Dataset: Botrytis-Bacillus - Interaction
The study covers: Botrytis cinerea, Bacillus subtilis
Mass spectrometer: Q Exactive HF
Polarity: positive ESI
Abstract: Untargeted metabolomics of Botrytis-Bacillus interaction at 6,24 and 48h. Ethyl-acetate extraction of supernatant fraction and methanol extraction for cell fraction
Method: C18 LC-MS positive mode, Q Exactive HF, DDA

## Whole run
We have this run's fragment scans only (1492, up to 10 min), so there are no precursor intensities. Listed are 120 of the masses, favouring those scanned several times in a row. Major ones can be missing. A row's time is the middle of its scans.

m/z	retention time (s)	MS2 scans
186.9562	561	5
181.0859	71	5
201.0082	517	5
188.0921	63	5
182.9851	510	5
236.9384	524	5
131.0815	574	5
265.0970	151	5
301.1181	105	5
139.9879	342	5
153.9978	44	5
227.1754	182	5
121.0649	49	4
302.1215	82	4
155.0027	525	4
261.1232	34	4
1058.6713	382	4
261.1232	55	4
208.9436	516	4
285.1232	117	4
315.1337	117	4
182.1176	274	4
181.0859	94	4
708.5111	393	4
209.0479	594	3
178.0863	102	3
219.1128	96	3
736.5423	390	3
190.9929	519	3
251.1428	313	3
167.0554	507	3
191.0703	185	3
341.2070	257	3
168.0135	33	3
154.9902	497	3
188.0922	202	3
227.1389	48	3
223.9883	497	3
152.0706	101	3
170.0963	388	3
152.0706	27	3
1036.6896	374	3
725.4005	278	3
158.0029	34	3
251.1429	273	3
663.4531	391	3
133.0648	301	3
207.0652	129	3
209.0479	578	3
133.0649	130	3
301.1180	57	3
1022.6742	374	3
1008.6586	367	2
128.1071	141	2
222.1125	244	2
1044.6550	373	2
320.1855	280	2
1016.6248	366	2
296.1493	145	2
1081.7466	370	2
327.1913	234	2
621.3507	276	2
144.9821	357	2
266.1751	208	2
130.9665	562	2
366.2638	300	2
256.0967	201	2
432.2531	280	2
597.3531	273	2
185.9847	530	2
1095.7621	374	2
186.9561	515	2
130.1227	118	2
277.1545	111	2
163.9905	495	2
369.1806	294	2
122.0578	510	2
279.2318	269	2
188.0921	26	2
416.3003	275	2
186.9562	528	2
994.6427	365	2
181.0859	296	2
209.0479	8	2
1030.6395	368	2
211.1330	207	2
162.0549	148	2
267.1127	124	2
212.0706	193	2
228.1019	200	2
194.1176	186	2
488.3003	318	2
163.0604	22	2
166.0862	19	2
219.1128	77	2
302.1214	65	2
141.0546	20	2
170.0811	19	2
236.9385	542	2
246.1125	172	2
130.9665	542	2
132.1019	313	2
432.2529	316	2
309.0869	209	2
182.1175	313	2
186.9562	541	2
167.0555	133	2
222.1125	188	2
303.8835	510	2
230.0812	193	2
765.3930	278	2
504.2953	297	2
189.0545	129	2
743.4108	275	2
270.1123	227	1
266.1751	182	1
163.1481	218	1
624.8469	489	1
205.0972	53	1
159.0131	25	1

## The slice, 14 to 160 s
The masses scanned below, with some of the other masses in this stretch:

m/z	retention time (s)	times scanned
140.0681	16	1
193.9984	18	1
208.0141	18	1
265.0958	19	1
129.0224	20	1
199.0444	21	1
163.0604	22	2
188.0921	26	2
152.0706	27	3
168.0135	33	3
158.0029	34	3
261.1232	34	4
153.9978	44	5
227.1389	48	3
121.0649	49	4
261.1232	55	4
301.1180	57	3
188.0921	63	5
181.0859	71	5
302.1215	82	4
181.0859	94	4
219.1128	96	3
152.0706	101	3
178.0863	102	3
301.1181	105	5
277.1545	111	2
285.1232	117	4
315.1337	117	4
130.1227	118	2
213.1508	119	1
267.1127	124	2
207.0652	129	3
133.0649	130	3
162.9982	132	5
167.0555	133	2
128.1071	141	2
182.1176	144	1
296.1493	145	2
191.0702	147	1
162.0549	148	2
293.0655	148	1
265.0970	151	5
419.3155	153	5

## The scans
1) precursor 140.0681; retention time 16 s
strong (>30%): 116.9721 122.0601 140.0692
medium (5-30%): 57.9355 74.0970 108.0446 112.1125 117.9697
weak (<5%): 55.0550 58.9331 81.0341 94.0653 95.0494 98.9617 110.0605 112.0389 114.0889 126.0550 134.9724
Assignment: No annotation.

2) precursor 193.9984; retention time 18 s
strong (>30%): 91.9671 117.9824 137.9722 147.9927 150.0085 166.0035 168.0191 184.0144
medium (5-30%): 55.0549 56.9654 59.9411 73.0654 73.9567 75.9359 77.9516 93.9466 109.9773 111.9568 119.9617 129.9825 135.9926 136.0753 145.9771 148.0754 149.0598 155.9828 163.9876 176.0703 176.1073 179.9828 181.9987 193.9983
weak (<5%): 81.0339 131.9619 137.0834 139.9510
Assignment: Best ion formula, uncertain: C7H6ClNNaO2+.
Annotated peaks: 193.9983: C7H6ClNNaO2+ precursor; 179.9828: C6H4ClNNaO2+ (loss of CH2); 166.0035: C6H6ClNNaO+ (loss of CO); 163.9876: C6H4ClNNaO+ (loss of CH2O); 155.9828: C4H4ClNNaO2+ (loss of C3H2); 150.0085: C6H6ClNNa+ (loss of CO2); 147.9927: C6H4ClNNa+ (loss of CH2O2); 139.9510: C3ClNNaO2+ (loss of C4H6); 137.9722: C4H2ClNNaO+ (loss of C3H4O); 135.9926: C5H4ClNNa+ (loss of C2H2O2); 119.9617: C4ClNNa+ (loss of C3H6O2); 111.9568: C2ClNNaO+ (loss of C5H6O); 109.9773: C3H2ClNNa+ (loss of C4H4O2); 81.0339: C5H5O+

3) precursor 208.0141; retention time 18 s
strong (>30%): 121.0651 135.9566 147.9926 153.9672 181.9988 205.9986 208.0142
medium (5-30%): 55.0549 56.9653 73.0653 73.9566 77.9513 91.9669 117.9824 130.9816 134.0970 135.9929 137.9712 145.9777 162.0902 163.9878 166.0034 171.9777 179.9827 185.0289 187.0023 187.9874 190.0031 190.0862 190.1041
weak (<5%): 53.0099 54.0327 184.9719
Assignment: Precursor loses H2O to 190.0031, C2H4 to 179.9827, C2H2O to 166.0034, C2H4O2 to 147.9926.

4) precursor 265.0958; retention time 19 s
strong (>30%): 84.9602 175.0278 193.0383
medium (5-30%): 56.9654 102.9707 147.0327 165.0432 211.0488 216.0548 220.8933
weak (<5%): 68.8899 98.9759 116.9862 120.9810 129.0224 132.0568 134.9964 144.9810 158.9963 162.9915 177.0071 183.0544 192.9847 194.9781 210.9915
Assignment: Probably not a sample metabolite as such: calcium adduct ion, CaC9H21O6+.

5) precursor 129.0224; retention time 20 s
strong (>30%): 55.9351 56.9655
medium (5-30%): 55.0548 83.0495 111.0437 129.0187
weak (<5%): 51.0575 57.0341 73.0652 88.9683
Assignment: Unknown.

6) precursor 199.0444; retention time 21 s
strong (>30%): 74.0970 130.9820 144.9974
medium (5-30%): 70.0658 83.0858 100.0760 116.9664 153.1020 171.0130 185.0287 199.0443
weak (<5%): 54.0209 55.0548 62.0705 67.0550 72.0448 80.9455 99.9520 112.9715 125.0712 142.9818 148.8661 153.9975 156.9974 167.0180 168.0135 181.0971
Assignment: Precursor loses C5H8 to 130.9820.

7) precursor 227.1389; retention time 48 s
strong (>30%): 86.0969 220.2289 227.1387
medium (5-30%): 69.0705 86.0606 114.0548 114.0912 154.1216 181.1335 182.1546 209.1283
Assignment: Ion C11H19N2O3+, likely [M+H]+ of C11H18N2O3; structure open.
Annotated peaks: 227.1387: C11H19N2O3+ precursor; 209.1283: C11H17N2O2+ (loss of H2O); 181.1335: C10H17N2O+ (loss of CH2O2); 114.0912: C6H12NO+; 114.0548: C5H8NO2+; 86.0969: C5H12N+; 86.0606: C4H8NO+; 69.0705: C5H9+
Chance of each structure for C11H18N2O3 [M+H]+: cyclo(L-Leu-L-4-Hyp), CC(C)CC1NC(=O)C2CC(O)CN2C1=O 0.15; CC(C)CC1NC(=O)C2C(O)CCN2C1=O 0.11; CCC(C)C1NC(=O)C2CC(O)CN2C1=O 0.06; CCC(C)C1NC(=O)C2C(O)CCN2C1=O 0.04; CC(C)CC1N=C(O)C2CCC(O)N2C1=O 0.03; not listed 0.61

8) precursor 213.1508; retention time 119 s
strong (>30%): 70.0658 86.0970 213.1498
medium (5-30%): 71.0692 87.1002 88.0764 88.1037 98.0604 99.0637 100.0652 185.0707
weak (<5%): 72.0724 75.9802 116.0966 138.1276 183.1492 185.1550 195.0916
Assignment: Best ion formula, uncertain: C11H19N2O2+. The selected precursor is its M+2 isotope peak.

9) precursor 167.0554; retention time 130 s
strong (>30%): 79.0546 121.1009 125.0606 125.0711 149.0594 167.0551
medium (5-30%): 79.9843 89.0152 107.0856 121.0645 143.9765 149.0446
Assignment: Best ion formula, uncertain: C5H11O6+. Possibly formed in the source.

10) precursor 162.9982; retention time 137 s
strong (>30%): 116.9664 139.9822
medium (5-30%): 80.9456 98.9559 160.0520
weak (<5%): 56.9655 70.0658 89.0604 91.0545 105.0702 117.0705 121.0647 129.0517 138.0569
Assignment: Reads as inorganic or metal-containing ion.

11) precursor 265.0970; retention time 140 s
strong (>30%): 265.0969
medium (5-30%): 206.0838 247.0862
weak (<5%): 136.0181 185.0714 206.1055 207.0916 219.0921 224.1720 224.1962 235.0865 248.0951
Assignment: [M+H]+ of C16H12N2O2, probably Perlolyrine, OCc1ccc(-c2nccc3c2[nH]c2ccccc23)o1.
Annotated peaks: 265.0969: C16H13N2O2+ precursor; 247.0862: C16H11N2O+ (loss of H2O); 235.0865: C15H11N2O+ (loss of CH2O); 219.0921: C15H11N2+ (loss of CH2O2); 207.0916: C14H11N2+ (loss of C2H2O2); 206.0838: C14H10N2+•
Chance of each structure for C16H12N2O2 [M+H]+: Perlolyrine, OCc1ccc(-c2nccc3c2[nH]c2ccccc23)o1 0.73; not listed 0.27

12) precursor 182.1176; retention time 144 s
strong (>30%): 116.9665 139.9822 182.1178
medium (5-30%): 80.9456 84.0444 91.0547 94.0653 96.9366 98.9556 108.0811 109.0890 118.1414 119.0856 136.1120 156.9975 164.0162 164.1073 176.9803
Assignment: Ion formula C10H16NO2+; adduct and structure open. Much of the strong signal is not assigned to this ion.

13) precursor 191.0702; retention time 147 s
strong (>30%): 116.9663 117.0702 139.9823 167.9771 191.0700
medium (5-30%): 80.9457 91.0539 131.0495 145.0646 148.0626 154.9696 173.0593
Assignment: Ion formula C11H11O3+; adduct and structure open. This scan alone may not settle the call.

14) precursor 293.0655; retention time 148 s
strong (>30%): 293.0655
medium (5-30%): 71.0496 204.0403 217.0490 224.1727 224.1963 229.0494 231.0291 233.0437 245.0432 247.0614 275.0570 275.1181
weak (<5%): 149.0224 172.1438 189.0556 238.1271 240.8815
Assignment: Ion formula C14H13O7+; adduct and structure open. This scan alone may not settle the call.

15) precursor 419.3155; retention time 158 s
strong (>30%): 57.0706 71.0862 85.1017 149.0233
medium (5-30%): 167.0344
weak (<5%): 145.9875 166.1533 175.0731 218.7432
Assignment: Ion C26H43O4+, likely [M+H]+ of C26H42O4; structure open.
Annotated peaks: 167.0344: C8H7O4+; 149.0233: C8H5O3+; 85.1017: C6H13+; 71.0862: C5H11+; 57.0706: C4H9+

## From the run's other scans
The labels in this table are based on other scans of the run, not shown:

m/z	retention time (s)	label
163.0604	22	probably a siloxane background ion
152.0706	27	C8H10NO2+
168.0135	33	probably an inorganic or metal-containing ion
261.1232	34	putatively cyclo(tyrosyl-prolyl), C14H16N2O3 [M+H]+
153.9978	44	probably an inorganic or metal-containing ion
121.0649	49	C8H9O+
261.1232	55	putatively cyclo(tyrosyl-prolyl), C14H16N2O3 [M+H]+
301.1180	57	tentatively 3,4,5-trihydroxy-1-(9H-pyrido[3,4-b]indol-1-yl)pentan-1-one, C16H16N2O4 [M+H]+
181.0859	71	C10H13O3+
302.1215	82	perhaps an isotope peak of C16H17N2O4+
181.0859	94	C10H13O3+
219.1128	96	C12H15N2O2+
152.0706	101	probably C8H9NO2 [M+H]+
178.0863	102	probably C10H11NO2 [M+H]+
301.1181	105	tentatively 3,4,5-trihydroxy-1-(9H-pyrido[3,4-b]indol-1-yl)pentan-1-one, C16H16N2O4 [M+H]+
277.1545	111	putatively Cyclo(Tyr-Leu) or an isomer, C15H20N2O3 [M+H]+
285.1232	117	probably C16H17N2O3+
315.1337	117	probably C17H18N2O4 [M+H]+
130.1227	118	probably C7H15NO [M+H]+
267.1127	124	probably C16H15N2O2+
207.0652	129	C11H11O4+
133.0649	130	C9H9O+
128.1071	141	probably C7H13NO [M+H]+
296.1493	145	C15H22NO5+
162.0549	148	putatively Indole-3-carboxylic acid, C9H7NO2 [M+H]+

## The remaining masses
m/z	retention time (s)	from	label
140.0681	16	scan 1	not assigned
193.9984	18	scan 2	tentatively C7H6ClNNaO2+
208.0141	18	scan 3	not assigned
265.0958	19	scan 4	probably a calcium adduct ion
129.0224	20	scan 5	not assigned
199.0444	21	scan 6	not assigned
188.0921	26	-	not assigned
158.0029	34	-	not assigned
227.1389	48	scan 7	probably C11H18N2O3 [M+H]+
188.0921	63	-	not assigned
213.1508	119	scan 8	perhaps an isotope peak of C11H19N2O2+
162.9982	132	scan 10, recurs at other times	probably an inorganic or metal-containing ion (perhaps background, or a peak's tail)
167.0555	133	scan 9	tentatively C5H11O6+
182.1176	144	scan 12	probably C10H16NO2+ (the spectrum may be mixed)
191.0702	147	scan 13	probably C11H11O3+
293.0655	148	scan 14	probably C14H13O7+
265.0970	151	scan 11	likely Perlolyrine, C16H12N2O2 [M+H]+
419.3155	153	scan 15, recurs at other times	probably C26H42O4 [M+H]+ (perhaps background, or a peak's tail)